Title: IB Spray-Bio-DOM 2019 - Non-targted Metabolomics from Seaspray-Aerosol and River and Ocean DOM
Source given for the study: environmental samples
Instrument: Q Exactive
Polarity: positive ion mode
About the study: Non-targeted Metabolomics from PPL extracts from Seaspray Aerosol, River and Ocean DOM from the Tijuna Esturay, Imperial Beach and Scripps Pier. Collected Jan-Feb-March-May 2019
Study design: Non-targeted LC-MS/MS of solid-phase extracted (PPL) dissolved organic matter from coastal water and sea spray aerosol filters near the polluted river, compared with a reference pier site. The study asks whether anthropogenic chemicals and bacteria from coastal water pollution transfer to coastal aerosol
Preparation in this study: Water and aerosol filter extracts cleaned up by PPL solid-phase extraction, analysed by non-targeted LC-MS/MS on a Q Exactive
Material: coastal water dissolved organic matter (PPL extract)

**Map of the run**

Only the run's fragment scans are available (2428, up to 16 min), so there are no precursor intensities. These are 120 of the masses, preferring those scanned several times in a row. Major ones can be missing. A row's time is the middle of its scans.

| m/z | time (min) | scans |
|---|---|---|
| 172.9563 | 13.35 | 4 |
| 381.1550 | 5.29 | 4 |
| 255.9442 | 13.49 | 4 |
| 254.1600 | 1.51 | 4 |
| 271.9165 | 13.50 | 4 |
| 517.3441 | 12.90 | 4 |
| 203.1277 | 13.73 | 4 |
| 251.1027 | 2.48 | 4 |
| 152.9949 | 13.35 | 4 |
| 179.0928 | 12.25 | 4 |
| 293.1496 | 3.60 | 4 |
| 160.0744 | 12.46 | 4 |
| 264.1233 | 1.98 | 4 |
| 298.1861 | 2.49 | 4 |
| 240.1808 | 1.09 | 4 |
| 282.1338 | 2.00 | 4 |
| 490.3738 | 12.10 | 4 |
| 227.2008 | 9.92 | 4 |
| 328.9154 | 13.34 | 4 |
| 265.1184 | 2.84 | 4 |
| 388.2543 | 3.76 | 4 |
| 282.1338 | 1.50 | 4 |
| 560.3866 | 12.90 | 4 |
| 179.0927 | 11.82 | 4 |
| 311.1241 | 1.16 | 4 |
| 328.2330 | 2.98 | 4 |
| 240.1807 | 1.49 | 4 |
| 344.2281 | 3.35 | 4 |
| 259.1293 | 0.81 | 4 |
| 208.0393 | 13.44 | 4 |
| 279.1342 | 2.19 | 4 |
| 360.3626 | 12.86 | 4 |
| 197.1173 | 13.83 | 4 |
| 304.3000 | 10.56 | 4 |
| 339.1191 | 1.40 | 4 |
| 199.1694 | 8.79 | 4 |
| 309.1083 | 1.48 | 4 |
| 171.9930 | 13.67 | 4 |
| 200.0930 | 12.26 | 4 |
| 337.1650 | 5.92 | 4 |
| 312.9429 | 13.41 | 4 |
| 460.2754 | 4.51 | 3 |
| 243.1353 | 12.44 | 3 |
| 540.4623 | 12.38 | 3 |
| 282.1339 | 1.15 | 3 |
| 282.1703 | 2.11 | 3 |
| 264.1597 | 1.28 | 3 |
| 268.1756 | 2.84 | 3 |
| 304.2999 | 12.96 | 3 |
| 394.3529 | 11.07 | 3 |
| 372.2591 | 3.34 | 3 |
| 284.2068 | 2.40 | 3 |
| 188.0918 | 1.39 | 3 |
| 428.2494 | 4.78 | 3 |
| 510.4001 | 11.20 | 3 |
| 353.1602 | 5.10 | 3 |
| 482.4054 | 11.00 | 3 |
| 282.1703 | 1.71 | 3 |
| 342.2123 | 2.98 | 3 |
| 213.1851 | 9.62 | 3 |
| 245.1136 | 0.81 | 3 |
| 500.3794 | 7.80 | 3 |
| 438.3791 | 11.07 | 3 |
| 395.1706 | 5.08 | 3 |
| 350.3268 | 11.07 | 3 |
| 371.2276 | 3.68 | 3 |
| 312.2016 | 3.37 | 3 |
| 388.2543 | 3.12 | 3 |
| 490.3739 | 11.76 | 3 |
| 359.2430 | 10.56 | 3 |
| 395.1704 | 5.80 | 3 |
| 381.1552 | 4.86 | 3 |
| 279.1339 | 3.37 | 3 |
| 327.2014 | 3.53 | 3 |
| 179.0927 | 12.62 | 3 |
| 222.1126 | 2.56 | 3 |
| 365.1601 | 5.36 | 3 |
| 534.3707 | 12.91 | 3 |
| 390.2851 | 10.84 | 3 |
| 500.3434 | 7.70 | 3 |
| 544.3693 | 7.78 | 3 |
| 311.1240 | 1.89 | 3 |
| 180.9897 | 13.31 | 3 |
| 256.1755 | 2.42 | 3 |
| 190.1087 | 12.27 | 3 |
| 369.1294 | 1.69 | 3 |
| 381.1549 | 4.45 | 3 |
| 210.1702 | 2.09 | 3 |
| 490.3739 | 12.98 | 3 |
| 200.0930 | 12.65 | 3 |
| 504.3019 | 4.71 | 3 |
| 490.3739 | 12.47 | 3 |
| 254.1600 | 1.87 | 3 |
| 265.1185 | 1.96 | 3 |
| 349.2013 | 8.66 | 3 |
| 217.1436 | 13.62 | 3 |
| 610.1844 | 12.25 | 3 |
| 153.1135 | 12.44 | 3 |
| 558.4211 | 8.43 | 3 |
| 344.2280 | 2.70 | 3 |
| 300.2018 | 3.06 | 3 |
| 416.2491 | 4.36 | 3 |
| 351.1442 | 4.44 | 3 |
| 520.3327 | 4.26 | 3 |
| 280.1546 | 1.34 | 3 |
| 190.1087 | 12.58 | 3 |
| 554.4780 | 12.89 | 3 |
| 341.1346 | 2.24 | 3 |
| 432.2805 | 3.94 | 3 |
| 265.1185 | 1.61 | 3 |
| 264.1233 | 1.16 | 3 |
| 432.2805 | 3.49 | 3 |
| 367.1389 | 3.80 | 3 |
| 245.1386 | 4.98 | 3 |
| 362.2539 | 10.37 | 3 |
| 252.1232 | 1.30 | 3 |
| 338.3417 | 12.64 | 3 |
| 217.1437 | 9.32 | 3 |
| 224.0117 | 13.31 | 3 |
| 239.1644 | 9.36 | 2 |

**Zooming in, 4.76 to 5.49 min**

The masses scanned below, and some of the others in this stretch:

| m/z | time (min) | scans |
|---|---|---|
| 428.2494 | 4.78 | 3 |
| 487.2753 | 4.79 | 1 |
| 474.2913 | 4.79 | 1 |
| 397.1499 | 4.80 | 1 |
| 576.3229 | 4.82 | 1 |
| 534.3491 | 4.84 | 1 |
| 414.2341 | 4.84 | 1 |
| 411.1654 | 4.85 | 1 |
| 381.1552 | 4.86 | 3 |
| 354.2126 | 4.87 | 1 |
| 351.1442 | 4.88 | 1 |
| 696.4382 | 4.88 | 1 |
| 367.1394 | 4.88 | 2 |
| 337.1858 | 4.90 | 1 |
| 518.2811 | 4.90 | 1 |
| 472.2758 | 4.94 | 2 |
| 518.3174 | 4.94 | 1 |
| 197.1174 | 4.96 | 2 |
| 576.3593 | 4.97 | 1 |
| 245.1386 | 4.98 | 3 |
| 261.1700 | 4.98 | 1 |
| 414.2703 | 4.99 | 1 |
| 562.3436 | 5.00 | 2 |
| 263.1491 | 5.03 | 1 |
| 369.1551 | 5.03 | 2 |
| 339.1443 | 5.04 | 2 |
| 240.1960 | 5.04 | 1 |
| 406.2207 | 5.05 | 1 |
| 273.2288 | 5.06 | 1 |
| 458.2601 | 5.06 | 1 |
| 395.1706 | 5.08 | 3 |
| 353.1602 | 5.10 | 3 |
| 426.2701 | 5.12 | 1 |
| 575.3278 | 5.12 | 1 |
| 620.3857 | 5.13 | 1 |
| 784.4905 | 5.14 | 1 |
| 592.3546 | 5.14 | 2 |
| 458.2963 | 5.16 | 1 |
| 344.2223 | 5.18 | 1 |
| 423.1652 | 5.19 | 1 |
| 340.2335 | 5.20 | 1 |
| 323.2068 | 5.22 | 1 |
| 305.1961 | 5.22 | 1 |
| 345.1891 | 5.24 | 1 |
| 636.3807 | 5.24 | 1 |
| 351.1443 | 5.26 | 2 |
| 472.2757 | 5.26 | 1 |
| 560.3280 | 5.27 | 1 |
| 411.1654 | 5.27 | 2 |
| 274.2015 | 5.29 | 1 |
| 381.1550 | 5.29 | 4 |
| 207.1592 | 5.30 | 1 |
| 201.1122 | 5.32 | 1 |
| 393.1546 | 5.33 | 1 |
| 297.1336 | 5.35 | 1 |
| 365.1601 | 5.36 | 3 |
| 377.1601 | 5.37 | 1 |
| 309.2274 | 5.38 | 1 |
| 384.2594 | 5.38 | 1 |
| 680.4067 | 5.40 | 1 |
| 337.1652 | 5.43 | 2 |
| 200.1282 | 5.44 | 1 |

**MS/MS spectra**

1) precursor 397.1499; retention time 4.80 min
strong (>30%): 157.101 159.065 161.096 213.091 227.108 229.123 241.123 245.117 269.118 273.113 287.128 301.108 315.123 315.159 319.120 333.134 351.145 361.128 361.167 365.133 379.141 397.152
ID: Ion C19H25O9+, likely [M+H]+ of C19H24O9; structure open. (p = 0.95).
Annotated peaks: m/z 157.101 C12H13+; m/z 159.065 C7H11O4+; m/z 161.096 C11H13O+; m/z 213.091 C14H13O2+ (C5H12O7 lost); m/z 227.108 C15H15O2+ (C4H10O7 lost); m/z 229.123 C15H17O2+ (C4H8O7 lost); m/z 241.123 C16H17O2+ (C3H8O7 lost); m/z 245.117 C15H17O3+ (C4H8O6 lost); m/z 269.118 C17H17O3+; m/z 273.113 C16H17O4+ (C3H8O5 lost); m/z 287.128 C17H19O4+ (C2H6O5 lost); m/z 301.108 C17H17O5+; m/z 315.123 C18H19O5+; m/z 333.134 C18H21O6+ (CH2O2 + H2O lost); m/z 361.128 C19H21O7+ (2 H2O lost); m/z 397.152 C19H25O9+ (precursor)

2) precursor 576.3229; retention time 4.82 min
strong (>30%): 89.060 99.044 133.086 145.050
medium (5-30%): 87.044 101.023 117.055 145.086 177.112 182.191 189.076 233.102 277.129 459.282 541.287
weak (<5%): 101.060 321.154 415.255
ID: Ion C24H50NO14+, likely [M+NH4]+ of C24H46O14; structure open. (p = 0.99).
Annotated peaks: m/z 87.044 C4H7O2+; m/z 89.060 C4H9O2+; m/z 99.044 C5H7O2+; m/z 101.023 C4H5O3+; m/z 101.060 C5H9O2+; m/z 117.055 C5H9O3+; m/z 145.050 C6H9O4+; m/z 145.086 C7H13O3+; m/z 177.112 C8H17O4+; m/z 182.191 C12H24N+; m/z 189.076 C8H13O5+; m/z 233.102 C10H17O6+; m/z 277.129 C12H21O7+; m/z 541.287 C24H45O13+ (H2O + NH3 lost)
Candidates for C24H46O14 [M+NH4]+, with the chance of each: O=C(O)CCC(=O)OCCOCCOCCOCCOCCOCCOCCOCCOCCOCCO (in silico) (0.16); other (0.84)

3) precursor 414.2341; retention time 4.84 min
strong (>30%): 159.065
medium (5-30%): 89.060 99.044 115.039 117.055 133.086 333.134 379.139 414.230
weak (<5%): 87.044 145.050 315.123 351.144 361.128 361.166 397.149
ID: Ion C17H36NO10+, likely [M+NH4]+ of C17H32O10; structure open. (p = 0.90). Class: Carboxylic acids and derivatives. This scan alone may not settle the call.
Annotated peaks: m/z 89.060 C4H9O2+; m/z 99.044 C5H7O2+; m/z 115.039 C5H7O3+; m/z 117.055 C5H9O3+; m/z 145.050 C6H9O4+; m/z 159.065 C7H11O4+; m/z 414.230 C17H36NO10+ (precursor)
Candidates for C17H32O10 [M+NH4]+, with the chance of each: CCOC(=O)COCCOCCOCCOCCOCCOCC(=O)OC (in silico) (0.15); COC(=O)CCOCCOCCOCCOCCOCCOCCC(=O)O (0.03); other (0.82)

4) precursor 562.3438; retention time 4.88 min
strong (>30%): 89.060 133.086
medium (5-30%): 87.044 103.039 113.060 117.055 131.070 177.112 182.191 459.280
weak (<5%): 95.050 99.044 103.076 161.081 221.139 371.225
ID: Ion C24H52NO13+, likely [M+NH4]+ of C24H48O13; structure open. (p = 0.89).
Annotated peaks: m/z 87.044 C4H7O2+; m/z 89.060 C4H9O2+; m/z 103.039 C4H7O3+; m/z 113.060 C6H9O2+; m/z 117.055 C5H9O3+; m/z 131.070 C6H11O3+; m/z 177.112 C8H17O4+; m/z 182.191 C12H24N+; m/z 221.139 C10H21O5+; m/z 459.280 C20H43O11+ (C4H9NO2 lost)
Candidates for C24H48O13 [M+NH4]+, with the chance of each: COC(=O)CCOCCOCCOCCOCCOCCOCCOCCOCCOCCOCCO (0.40); O=C(O)CCCOCCOCCOCCOCCOCCOCCOCCOCCOCCOCCO (in silico) (0.04); other (0.56)

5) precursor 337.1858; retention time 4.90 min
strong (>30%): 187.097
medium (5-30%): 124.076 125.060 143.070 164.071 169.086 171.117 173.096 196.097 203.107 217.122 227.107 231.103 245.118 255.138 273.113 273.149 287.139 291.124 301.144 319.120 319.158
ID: Best ion formula, uncertain: C15H29O8+. Another ion of the same compound would help confirm this. (p = 0.79).
Annotated peaks: m/z 125.060 C7H9O2+; m/z 143.070 C7H11O3+ (C8H18O5 lost); m/z 169.086 C9H13O3+; m/z 171.117 C13H15+; m/z 173.096 C12H13O+; m/z 187.097 C9H15O4+ (C6H14O4 lost); m/z 203.107 C13H15O2+; m/z 217.122 C14H17O2+

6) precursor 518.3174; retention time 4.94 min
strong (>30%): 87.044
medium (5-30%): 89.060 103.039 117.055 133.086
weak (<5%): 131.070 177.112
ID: Ion C22H48NO12+, likely [M+NH4]+ of C22H44O12; structure open. (p = 0.99). Class: Carboxylic acids and derivatives.
Annotated peaks: m/z 87.044 C4H7O2+; m/z 89.060 C4H9O2+; m/z 103.039 C4H7O3+; m/z 117.055 C5H9O3+
Candidates for C22H44O12 [M+NH4]+, with the chance of each: CC(=O)OCCOCCOCCOCCOCCOCCOCCOCCOCCOCCO (in silico) (0.21); COC(=O)CCOCCOCCOCCOCCOCCOCCOCCOCCOCCO (0.03); other (0.76)

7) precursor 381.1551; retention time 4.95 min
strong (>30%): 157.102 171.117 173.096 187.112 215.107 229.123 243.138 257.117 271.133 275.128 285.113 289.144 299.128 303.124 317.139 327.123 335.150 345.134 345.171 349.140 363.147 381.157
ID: Ion C19H25O8+, likely [M+H]+ of C19H24O8; structure open. (p = 0.96).
Annotated peaks: m/z 157.102 C12H13+; m/z 171.117 C13H15+; m/z 173.096 C12H13O+; m/z 187.112 C13H15O+ (C6H10O7 lost); m/z 215.107 C14H15O2+ (C5H10O6 lost); m/z 229.123 C15H17O2+ (C4H8O6 lost); m/z 243.138 C16H19O2+ (C3H6O6 lost); m/z 257.117 C16H17O3+ (C3H8O5 lost); m/z 271.133 C17H19O3+ (C2H6O5 lost); m/z 275.128 C16H19O4+ (C3H6O4 lost); m/z 285.113 C17H17O4+; m/z 289.144 C17H21O4+ (C2H4O4 lost); m/z 299.128 C18H19O4+; m/z 303.124 C17H19O5+ (C2H6O3 lost); m/z 317.139 C18H21O5+ (CH2O2 + H2O lost); m/z 327.123 C19H19O5+ (3 H2O lost); m/z 335.150 C18H23O6+ (CH2O2 lost); m/z 345.134 C19H21O6+ (2 H2O lost); m/z 381.157 C19H25O8+ (precursor)

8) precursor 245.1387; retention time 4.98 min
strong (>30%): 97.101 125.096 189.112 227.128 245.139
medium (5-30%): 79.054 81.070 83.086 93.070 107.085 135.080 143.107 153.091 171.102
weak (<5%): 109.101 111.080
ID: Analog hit: Diethyl 2-methyl-3-oxosuccinate | CCOC(=O)C(=O)C(C)C(=O)OCC | [M+H]+ | delta +42.0470 | +C3H6. (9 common, 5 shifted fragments) That gives C12H20O5 ([M+H]+). The formula is firmer than the structure.
Annotated peaks: m/z 79.054 C6H7+ (C6H14O5 lost); m/z 81.070 C6H9+ (C6H12O5 lost); m/z 83.086 C6H11+ (C6H10O5 lost); m/z 93.070 C7H9+ (C5H12O5 lost); m/z 97.101 C7H13+ (C5H8O5 lost); m/z 107.085 C8H11+ (C4H10O5 lost); m/z 109.101 C8H13+ (C4H8O5 lost); m/z 111.080 C7H11O+ (C5H10O4 lost); m/z 125.096 C8H13O+ (C4H8O4 lost); m/z 135.080 C9H11O+; m/z 153.091 C9H13O2+ (C3H8O3 lost); m/z 171.102 C9H15O3+ (C3H6O2 lost); m/z 189.112 C9H17O4+ (C3H4O lost); m/z 245.139 C12H21O5+ (precursor)

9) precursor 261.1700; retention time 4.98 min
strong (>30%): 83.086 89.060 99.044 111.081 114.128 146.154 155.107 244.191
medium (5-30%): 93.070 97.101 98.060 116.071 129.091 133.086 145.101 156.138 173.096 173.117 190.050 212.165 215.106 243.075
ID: The ion is C13H25O5+. (p = 0.98).
Annotated peaks: m/z 83.086 C6H11+ (C7H14O5 lost); m/z 89.060 C4H9O2+ (C9H16O3 lost); m/z 93.070 C7H9+; m/z 97.101 C7H13+ (C6H12O5 lost); m/z 99.044 C5H7O2+ (C8H18O3 lost); m/z 111.081 C7H11O+ (C6H14O4 lost); m/z 129.091 C7H13O2+ (C6H12O3 lost); m/z 145.101 C11H13+; m/z 155.107 C9H15O2+ (C4H10O3 lost); m/z 173.096 C12H13O+; m/z 173.117 C9H17O3+ (C4H8O2 lost)

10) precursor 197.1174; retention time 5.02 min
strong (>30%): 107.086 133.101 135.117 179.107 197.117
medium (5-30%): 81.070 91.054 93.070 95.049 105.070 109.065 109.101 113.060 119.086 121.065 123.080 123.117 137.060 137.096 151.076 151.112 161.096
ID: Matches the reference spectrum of Loliolide. Formula C11H16O3, ion [M+H]+, structure CC1(C)CC(O)CC2(C)OC(=O)C=C12. A positional isomer or stereoisomer could give the same spectrum.
Annotated peaks: m/z 81.070 C6H9+ (C5H8O3 lost); m/z 91.054 C7H7+ (C4H10O3 lost); m/z 93.070 C7H9+ (C4H8O3 lost); m/z 95.049 C6H7O+ (C5H10O2 lost); m/z 105.070 C8H9+ (C3H8O3 lost); m/z 107.086 C8H11+ (C3H6O3 lost); m/z 109.065 C7H9O+ (C4H8O2 lost); m/z 109.101 C8H13+ (C3H4O3 lost); m/z 113.060 C6H9O2+ (C5H8O lost); m/z 119.086 C9H11+ (C2H6O3 lost); m/z 121.065 C8H9O+ (C3H8O2 lost); m/z 123.080 C8H11O+ (C3H6O2 lost); m/z 123.117 C9H15+ (C2H2O3 lost); m/z 135.117 C10H15+ (CH2O3 lost); m/z 137.060 C8H9O2+ (C3H8O lost); m/z 137.096 C9H13O+ (C2H4O2 lost); m/z 151.076 C9H11O2+ (C2H6O lost); m/z 151.112 C10H15O+ (CH2O2 lost); m/z 161.096 C11H13O+ (2 H2O lost); m/z 179.107 C11H15O2+ (H2O lost); m/z 197.117 C11H17O3+ (precursor)

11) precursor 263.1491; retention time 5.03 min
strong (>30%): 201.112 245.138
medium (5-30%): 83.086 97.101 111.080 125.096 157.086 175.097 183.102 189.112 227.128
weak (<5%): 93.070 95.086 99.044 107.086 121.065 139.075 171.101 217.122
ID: Tentatively bis(2-hydroxyethyl) octanedioate, O=C(CCCCCCC(=O)OCCO)OCCO or a related isomer (C12H22O6, [M+H]+). (p = 0.51).
Annotated peaks: m/z 83.086 C6H11+ (C6H12O6 lost); m/z 93.070 C7H9+; m/z 97.101 C7H13+ (C5H10O6 lost); m/z 107.086 C8H11+; m/z 111.080 C7H11O+ (C5H12O5 lost); m/z 125.096 C8H13O+ (C4H10O5 lost); m/z 157.086 C8H13O3+ (C4H10O3 lost); m/z 175.097 C8H15O4+ (C4H8O2 lost); m/z 183.102 C10H15O3+; m/z 189.112 C9H17O4+ (C3H6O2 lost); m/z 201.112 C10H17O4+ (C2H6O2 lost); m/z 227.128 C12H19O4+ (2 H2O lost); m/z 245.138 C12H21O5+ (H2O lost)
Candidates for C12H22O6 [M+H]+, with the chance of each: bis(2-hydroxyethyl) octanedioate, O=C(CCCCCCC(=O)OCCO)OCCO (0.27); other (0.73)

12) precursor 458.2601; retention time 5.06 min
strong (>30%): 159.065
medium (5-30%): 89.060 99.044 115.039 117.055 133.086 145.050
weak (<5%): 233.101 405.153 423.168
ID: Ion C19H40NO11+, likely [M+NH4]+ of C19H36O11; structure open. (p = 0.98).
Annotated peaks: m/z 89.060 C4H9O2+; m/z 99.044 C5H7O2+; m/z 115.039 C5H7O3+; m/z 117.055 C5H9O3+; m/z 145.050 C6H9O4+; m/z 159.065 C7H11O4+

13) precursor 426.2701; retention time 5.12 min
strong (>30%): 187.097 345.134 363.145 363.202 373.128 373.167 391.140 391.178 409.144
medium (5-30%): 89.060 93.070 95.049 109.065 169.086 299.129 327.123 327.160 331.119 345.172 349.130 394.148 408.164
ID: Best ion formula, uncertain: C19H40NO9+. Another ion of the same compound would help confirm this. Much of the strong signal is not assigned to this ion.

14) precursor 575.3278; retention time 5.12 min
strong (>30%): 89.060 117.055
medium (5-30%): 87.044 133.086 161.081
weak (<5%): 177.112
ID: [M+H]+ of C25H50O14; best candidate, uncertain: COC(=O)COCCOCCOCCOCCOCCOCCOCCOCCOCCOCCOCCO. (p = 0.68).
Annotated peaks: m/z 87.044 C4H7O2+; m/z 89.060 C4H9O2+; m/z 117.055 C5H9O3+; m/z 161.081 C7H13O4+; m/z 177.112 C8H17O4+
Candidates for C25H50O14 [M+H]+, with the chance of each: COC(=O)COCCOCCOCCOCCOCCOCCOCCOCCOCCOCCOCCO (0.68); other (0.32)

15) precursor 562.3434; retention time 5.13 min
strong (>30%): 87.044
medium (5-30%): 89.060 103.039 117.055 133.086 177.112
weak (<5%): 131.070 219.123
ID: Ion C24H52NO13+, likely [M+NH4]+ of C24H48O13; structure open. (p = 0.98). Class: Organooxygen compounds.
Annotated peaks: m/z 87.044 C4H7O2+; m/z 89.060 C4H9O2+; m/z 103.039 C4H7O3+; m/z 117.055 C5H9O3+; m/z 131.070 C6H11O3+; m/z 177.112 C8H17O4+
Candidates for C24H48O13 [M+NH4]+, with the chance of each: CC(=O)OCCOCCOCCOCCOCCOCCOCCOCCOCCOCCOCCO (in silico) (0.22); other (0.78)

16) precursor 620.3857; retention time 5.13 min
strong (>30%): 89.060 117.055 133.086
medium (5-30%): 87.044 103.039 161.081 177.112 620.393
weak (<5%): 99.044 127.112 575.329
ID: Ion C27H58NO14+, likely [M+NH4]+ of C27H54O14; structure open. (p = 0.96).
Annotated peaks: m/z 87.044 C4H7O2+; m/z 89.060 C4H9O2+; m/z 99.044 C5H7O2+; m/z 103.039 C4H7O3+; m/z 117.055 C5H9O3+; m/z 127.112 C8H15O+; m/z 161.081 C7H13O4+; m/z 177.112 C8H17O4+; m/z 620.393 C27H58NO14+ (precursor)
Candidates for C27H54O14 [M+NH4]+, with the chance of each: CCOCCOCCOCCOCCOCCOCCOCCOCCOCCOCCOCCOCC(=O)OC (0.42); other (0.58)

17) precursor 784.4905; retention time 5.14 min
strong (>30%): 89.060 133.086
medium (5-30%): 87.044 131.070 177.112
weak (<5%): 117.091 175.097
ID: Likely HO-PEG17-OH, OCCOCCOCCOCCOCCOCCOCCOCCOCCOCCOCCOCCOCCOCCOCCOCCOCCO (C34H70O18, [M+NH4]+). (p = 0.87).
Annotated peaks: m/z 87.044 C4H7O2+; m/z 89.060 C4H9O2+; m/z 131.070 C6H11O3+; m/z 177.112 C8H17O4+
Candidates for C34H70O18 [M+NH4]+, with the chance of each: HO-PEG17-OH, OCCOCCOCCOCCOCCOCCOCCOCCOCCOCCOCCOCCOCCOCCOCCOCCOCCO (0.87); other (0.13)

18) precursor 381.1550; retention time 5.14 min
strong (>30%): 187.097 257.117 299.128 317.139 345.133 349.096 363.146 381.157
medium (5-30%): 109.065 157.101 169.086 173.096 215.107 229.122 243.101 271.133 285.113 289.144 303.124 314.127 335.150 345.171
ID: Ion C19H25O8+, likely [M+H]+ of C19H24O8; structure open. (p = 0.92).
Annotated peaks: m/z 109.065 C7H9O+; m/z 157.101 C12H13+; m/z 169.086 C9H13O3+; m/z 173.096 C12H13O+; m/z 187.097 C9H15O4+ (C10H10O4 lost); m/z 215.107 C14H15O2+ (C5H10O6 lost); m/z 229.122 C15H17O2+ (C4H8O6 lost); m/z 243.101 C15H15O3+ (C4H10O5 lost); m/z 257.117 C16H17O3+ (C3H8O5 lost); m/z 271.133 C17H19O3+ (C2H6O5 lost); m/z 285.113 C17H17O4+; m/z 289.144 C17H21O4+ (C2H4O4 lost); m/z 299.128 C18H19O4+; m/z 317.139 C18H21O5+ (CH2O2 + H2O lost); m/z 345.133 C19H21O6+ (2 H2O lost); m/z 381.157 C19H25O8+ (precursor)

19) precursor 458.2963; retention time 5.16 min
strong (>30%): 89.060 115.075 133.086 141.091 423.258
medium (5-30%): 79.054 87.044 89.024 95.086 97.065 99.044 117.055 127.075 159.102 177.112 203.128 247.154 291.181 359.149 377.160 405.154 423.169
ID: Ion C20H44NO10+, likely [M+NH4]+ of C20H40O10; structure open. (p = 0.77).
Annotated peaks: m/z 79.054 C6H7+; m/z 87.044 C4H7O2+; m/z 89.024 C3H5O3+; m/z 89.060 C4H9O2+; m/z 95.086 C7H11+; m/z 97.065 C6H9O+; m/z 99.044 C5H7O2+; m/z 115.075 C6H11O2+; m/z 117.055 C5H9O3+; m/z 127.075 C7H11O2+; m/z 141.091 C8H13O2+; m/z 159.102 C8H15O3+; m/z 177.112 C8H17O4+; m/z 203.128 C10H19O4+; m/z 247.154 C12H23O5+; m/z 423.258 C20H39O9+ (H2O + NH3 lost)

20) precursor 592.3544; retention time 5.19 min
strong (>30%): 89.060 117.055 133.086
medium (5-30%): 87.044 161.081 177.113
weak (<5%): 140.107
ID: Appears at about the same time as scan 14, and together they fit one molecule, C25H50O14, as [M+H]+ there and [M+NH4]+ here. Likely COC(=O)COCCOCCOCCOCCOCCOCCOCCOCCOCCOCCOCCO (C25H50O14, [M+NH4]+). (p = 0.73).
Annotated peaks: m/z 87.044 C4H7O2+; m/z 89.060 C4H9O2+; m/z 117.055 C5H9O3+; m/z 161.081 C7H13O4+; m/z 177.113 C8H17O4+
Candidates for C25H50O14 [M+NH4]+, with the chance of each: COC(=O)COCCOCCOCCOCCOCCOCCOCCOCCOCCOCCOCCO (0.73); other (0.27)

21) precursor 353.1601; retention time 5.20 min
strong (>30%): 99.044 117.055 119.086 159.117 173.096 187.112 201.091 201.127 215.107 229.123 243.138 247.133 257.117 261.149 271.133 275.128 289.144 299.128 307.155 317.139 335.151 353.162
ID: Ion C18H25O7+, likely [M+H]+ of C18H24O7; structure open. (p = 0.84).
Annotated peaks: m/z 99.044 C5H7O2+; m/z 117.055 C5H9O3+; m/z 119.086 C9H11+; m/z 159.117 C12H15+ (C6H10O7 lost); m/z 173.096 C12H13O+ (C6H12O6 lost); m/z 187.112 C13H15O+ (C5H10O6 lost); m/z 201.091 C13H13O2+ (C5H12O5 lost); m/z 201.127 C14H17O+ (C4H8O6 lost); m/z 215.107 C14H15O2+ (C4H10O5 lost); m/z 229.123 C15H17O2+ (C3H8O5 lost); m/z 243.138 C16H19O2+ (C2H6O5 lost); m/z 247.133 C15H19O3+ (C3H6O4 lost); m/z 257.117 C16H17O3+; m/z 261.149 C16H21O3+ (C2H4O4 lost); m/z 271.133 C17H19O3+; m/z 275.128 C16H19O4+ (C2H6O3 lost); m/z 289.144 C17H21O4+ (CH2O2 + H2O lost); m/z 299.128 C18H19O4+ (3 H2O lost); m/z 307.155 C17H23O5+ (CH2O2 lost); m/z 317.139 C18H21O5+ (2 H2O lost); m/z 353.162 C18H25O7+ (precursor)

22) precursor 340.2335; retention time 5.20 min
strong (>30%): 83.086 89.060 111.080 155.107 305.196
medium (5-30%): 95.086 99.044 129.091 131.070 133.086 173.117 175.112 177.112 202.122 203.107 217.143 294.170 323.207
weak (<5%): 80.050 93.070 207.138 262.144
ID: Ion C15H34NO7+, likely [M+NH4]+ of C15H30O7; structure open. This scan alone may not settle the call. (p = 0.92).
Annotated peaks: m/z 83.086 C6H11+; m/z 89.060 C4H9O2+; m/z 93.070 C7H9+; m/z 95.086 C7H11+; m/z 99.044 C5H7O2+; m/z 111.080 C7H11O+; m/z 129.091 C7H13O2+; m/z 131.070 C6H11O3+; m/z 155.107 C9H15O2+; m/z 173.117 C9H17O3+; m/z 175.112 C12H15O+; m/z 177.112 C8H17O4+ (C7H17NO3 lost); m/z 207.138 C13H19O2+; m/z 305.196 C15H29O6+ (H2O + NH3 lost); m/z 323.207 C15H31O7+ (NH3 lost)

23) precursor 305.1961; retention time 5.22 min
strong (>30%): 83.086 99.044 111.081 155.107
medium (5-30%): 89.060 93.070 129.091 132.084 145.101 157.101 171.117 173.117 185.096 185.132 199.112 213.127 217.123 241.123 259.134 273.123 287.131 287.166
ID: Elutes with scan 22, and together they fit one molecule, C15H30O7, as [M+NH4]+ there and [M+H-H2O]+ here. So this ion is probably C15H29O6+.
Annotated peaks: m/z 83.086 C6H11+; m/z 89.060 C4H9O2+; m/z 93.070 C7H9+; m/z 99.044 C5H7O2+; m/z 111.081 C7H11O+ (C8H18O5 lost); m/z 129.091 C7H13O2+ (C8H16O4 lost); m/z 145.101 C11H13+; m/z 155.107 C9H15O2+ (C6H14O4 lost); m/z 157.101 C12H13+; m/z 171.117 C13H15+; m/z 173.117 C9H17O3+ (C6H12O3 lost); m/z 185.132 C14H17+; m/z 217.123 C14H17O2+

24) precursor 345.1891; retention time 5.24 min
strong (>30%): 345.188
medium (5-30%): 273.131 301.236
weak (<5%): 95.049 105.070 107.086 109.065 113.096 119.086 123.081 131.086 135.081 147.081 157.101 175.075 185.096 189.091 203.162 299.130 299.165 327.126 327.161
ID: Comes out with scan 22, and the two masses fit one molecule, C15H30O7, as [M+NH4]+ there and [M+Na]+ here. The ion is then C15H30NaO7+.
Annotated peaks: m/z 95.049 C6H7O+; m/z 105.070 C8H9+; m/z 107.086 C8H11+; m/z 109.065 C7H9O+; m/z 113.096 C7H13O+; m/z 119.086 C9H11+; m/z 123.081 C8H11O+; m/z 131.086 C10H11+; m/z 135.081 C9H11O+; m/z 147.081 C10H11O+; m/z 157.101 C12H13+; m/z 175.075 C11H11O2+; m/z 185.096 C13H13O+; m/z 189.091 C12H13O2+; m/z 273.131 C11H22NaO6+ (C4H8O lost); m/z 345.188 C15H30NaO7+ (precursor)

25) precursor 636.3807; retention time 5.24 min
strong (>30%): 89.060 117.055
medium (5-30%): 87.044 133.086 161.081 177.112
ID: Likely COC(=O)COCCOCCOCCOCCOCCOCCOCCOCCOCCOCCOCCOCCO (C27H54O15, [M+NH4]+). (p = 0.74). Class: Carboxylic acids and derivatives.
Annotated peaks: m/z 87.044 C4H7O2+; m/z 89.060 C4H9O2+; m/z 117.055 C5H9O3+; m/z 161.081 C7H13O4+; m/z 177.112 C8H17O4+
Candidates for C27H54O15 [M+NH4]+, with the chance of each: COC(=O)COCCOCCOCCOCCOCCOCCOCCOCCOCCOCCOCCOCCO (0.74); O=C(O)CCOCCOCCOCCOCCOCCOCCOCCOCCOCCOCCOCCOCCO (0.06); other (0.20)

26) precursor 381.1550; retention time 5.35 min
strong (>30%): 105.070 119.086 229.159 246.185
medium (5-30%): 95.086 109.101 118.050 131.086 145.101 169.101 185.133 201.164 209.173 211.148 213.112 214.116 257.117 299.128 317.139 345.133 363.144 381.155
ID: Ion C19H25O8+, likely [M+H]+ of C19H24O8; structure open. (p = 0.91).
Annotated peaks: m/z 95.086 C7H11+; m/z 105.070 C8H9+; m/z 109.101 C8H13+; m/z 119.086 C9H11+; m/z 131.086 C10H11+; m/z 145.101 C11H13+; m/z 169.101 C13H13+; m/z 185.133 C14H17+ (C5H8O8 lost); m/z 201.164 C15H21+ (C4H4O8 lost); m/z 211.148 C16H19+ (C3H6O8 lost); m/z 213.112 C11H17O4+ (C8H8O4 lost); m/z 229.159 C16H21O+ (C3H4O7 lost); m/z 257.117 C16H17O3+ (C3H8O5 lost); m/z 299.128 C18H19O4+; m/z 317.139 C18H21O5+ (CH2O2 + H2O lost); m/z 345.133 C19H21O6+ (2 H2O lost); m/z 363.144 C19H23O7+ (H2O lost); m/z 381.155 C19H25O8+ (precursor)

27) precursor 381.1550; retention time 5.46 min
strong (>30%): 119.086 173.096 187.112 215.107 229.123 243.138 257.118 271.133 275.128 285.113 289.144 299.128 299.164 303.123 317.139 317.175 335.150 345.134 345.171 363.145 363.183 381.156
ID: Ion C19H25O8+, likely [M+H]+ of C19H24O8; structure open. (p = 0.95).
Annotated peaks: m/z 119.086 C9H11+; m/z 173.096 C12H13O+; m/z 187.112 C13H15O+ (C6H10O7 lost); m/z 215.107 C14H15O2+ (C5H10O6 lost); m/z 229.123 C15H17O2+ (C4H8O6 lost); m/z 243.138 C16H19O2+ (C3H6O6 lost); m/z 257.118 C16H17O3+ (C3H8O5 lost); m/z 271.133 C17H19O3+ (C2H6O5 lost); m/z 275.128 C16H19O4+ (C3H6O4 lost); m/z 285.113 C17H17O4+; m/z 289.144 C17H21O4+ (C2H4O4 lost); m/z 299.128 C18H19O4+; m/z 303.123 C17H19O5+ (C2H6O3 lost); m/z 317.139 C18H21O5+ (CH2O2 + H2O lost); m/z 335.150 C18H23O6+ (CH2O2 lost); m/z 345.134 C19H21O6+ (2 H2O lost); m/z 363.145 C19H23O7+ (H2O lost); m/z 381.156 C19H25O8+ (precursor)

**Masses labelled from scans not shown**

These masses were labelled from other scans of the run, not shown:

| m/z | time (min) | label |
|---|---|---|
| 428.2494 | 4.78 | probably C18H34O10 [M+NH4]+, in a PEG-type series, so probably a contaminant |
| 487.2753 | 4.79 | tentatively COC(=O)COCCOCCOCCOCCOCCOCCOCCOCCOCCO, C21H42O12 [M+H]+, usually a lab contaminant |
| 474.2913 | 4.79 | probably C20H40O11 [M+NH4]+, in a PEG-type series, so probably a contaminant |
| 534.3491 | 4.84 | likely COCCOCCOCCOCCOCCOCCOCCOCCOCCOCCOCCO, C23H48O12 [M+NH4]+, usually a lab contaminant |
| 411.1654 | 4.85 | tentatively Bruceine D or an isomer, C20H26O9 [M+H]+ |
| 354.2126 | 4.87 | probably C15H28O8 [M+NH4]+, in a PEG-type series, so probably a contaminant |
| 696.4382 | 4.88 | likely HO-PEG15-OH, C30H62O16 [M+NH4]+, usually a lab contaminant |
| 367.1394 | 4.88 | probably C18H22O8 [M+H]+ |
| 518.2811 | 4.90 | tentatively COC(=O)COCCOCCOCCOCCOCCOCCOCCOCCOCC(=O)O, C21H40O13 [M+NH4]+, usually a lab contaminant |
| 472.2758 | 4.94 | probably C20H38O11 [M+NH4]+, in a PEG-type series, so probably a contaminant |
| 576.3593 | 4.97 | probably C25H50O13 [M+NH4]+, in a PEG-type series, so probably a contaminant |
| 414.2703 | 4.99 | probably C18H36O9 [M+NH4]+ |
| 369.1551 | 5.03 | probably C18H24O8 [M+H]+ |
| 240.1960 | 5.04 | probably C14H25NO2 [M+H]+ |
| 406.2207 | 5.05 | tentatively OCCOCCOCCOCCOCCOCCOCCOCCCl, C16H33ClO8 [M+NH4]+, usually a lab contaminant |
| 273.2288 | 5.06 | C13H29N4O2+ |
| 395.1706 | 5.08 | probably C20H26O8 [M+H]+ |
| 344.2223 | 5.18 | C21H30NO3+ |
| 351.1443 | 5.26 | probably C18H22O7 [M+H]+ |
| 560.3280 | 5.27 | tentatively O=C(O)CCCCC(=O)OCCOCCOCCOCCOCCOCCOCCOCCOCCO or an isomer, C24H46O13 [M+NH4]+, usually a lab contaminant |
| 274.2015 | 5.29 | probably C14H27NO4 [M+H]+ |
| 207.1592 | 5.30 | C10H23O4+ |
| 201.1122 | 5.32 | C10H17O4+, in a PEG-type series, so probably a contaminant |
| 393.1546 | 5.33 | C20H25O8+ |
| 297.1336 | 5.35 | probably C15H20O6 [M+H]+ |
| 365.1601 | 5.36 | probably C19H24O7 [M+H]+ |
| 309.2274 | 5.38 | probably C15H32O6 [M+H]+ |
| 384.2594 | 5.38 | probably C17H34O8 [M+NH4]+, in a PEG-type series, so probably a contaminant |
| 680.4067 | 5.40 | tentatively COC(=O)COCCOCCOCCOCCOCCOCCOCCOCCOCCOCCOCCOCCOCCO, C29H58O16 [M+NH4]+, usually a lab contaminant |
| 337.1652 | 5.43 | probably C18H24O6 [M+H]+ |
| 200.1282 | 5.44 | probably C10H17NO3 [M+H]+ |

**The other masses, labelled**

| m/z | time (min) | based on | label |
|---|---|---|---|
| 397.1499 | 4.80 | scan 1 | probably C19H24O9 [M+H]+ |
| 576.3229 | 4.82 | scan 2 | probably C24H46O14 [M+NH4]+, in a PEG-type series, so probably a contaminant |
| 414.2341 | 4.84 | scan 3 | probably C17H32O10 [M+NH4]+, in a PEG-type series, so probably a contaminant |
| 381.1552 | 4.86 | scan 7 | probably C19H24O8 [M+H]+ |
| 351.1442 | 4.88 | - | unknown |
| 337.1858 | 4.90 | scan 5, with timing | probably [M+H]+ of the molecule that gives 354.2126 (C15H28O8), in a PEG-type series, so probably a contaminant |
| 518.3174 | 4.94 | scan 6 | probably C22H44O12 [M+NH4]+, in a PEG-type series, so probably a contaminant |
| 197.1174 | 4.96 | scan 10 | putatively Loliolide, C11H16O3 [M+H]+ |
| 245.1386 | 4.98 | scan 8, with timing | probably [M+H-H2O]+ of the molecule that gives 263.1491 (tentatively bis(2-hydroxyethyl) octanedioate or an isomer), usually a lab contaminant |
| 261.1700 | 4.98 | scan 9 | C13H25O5+ |
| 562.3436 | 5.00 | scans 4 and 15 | probably C24H48O13 [M+NH4]+, in a PEG-type series, so probably a contaminant |
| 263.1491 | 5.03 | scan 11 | tentatively bis(2-hydroxyethyl) octanedioate or an isomer, C12H22O6 [M+H]+, usually a lab contaminant |
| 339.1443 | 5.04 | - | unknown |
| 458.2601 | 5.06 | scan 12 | probably C19H36O11 [M+NH4]+, in a PEG-type series, so probably a contaminant |
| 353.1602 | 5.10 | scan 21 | probably C18H24O7 [M+H]+ |
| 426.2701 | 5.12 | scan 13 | tentatively C19H40NO9+ (the spectrum may be mixed) |
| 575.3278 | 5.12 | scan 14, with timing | probably [M+H]+ of the molecule that gives 592.3546 (likely COC(=O)COCCOCCOCCOCCOCCOCCOCCOCCOCCOCCOCCO), usually a lab contaminant |
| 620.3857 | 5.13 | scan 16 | probably C27H54O14 [M+NH4]+, in a PEG-type series, so probably a contaminant |
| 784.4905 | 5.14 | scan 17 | likely HO-PEG17-OH, C34H70O18 [M+NH4]+, usually a lab contaminant |
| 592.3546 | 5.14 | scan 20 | likely COC(=O)COCCOCCOCCOCCOCCOCCOCCOCCOCCOCCOCCO, C25H50O14 [M+NH4]+, usually a lab contaminant |
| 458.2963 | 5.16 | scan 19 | probably C20H40O10 [M+NH4]+ |
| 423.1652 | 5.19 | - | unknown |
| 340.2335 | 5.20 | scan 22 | probably C15H30O7 [M+NH4]+, in a PEG-type series, so probably a contaminant |
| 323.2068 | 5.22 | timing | probably [M+H]+ of the molecule that gives 340.2335 (C15H30O7), in a PEG-type series, so probably a contaminant |
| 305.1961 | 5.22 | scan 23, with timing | probably [M+H-H2O]+ of the molecule that gives 340.2335 (C15H30O7), in a PEG-type series, so probably a contaminant |
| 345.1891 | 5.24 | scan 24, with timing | probably [M+Na]+ of the molecule that gives 340.2335 (C15H30O7), in a PEG-type series, so probably a contaminant |
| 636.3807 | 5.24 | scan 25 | likely COC(=O)COCCOCCOCCOCCOCCOCCOCCOCCOCCOCCOCCOCCO, C27H54O15 [M+NH4]+, usually a lab contaminant |
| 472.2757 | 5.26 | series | likely a PEG-type polymer or detergent, in a series with steps of C2H4O |
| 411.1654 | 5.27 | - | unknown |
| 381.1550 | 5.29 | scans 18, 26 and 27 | probably C19H24O8 [M+H]+ |
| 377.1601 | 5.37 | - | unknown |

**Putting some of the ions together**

- At 4.87 min, 2 masses probably come from one molecule, C15H28O8, in a PEG-type series, so probably a contaminant: 354.2126 [M+NH4]+ and 337.1858 [M+H]+.
- At 5.03 min, 2 masses probably come from one molecule, tentatively bis(2-hydroxyethyl) octanedioate or an isomer (C12H22O6), usually a lab contaminant: 263.1491 [M+H]+ and 245.1386 [M+H-H2O]+.
- At 5.14 min, 2 masses probably come from one molecule, likely COC(=O)COCCOCCOCCOCCOCCOCCOCCOCCOCCOCCOCCO (C25H50O14), usually a lab contaminant: 592.3546 [M+NH4]+ and 575.3278 [M+H]+.
- At 5.20 min, 4 masses probably come from one molecule, C15H30O7, in a PEG-type series, so probably a contaminant: 340.2335 [M+NH4]+, 323.2068 [M+H]+, 345.1891 [M+Na]+ and 305.1961 [M+H-H2O]+.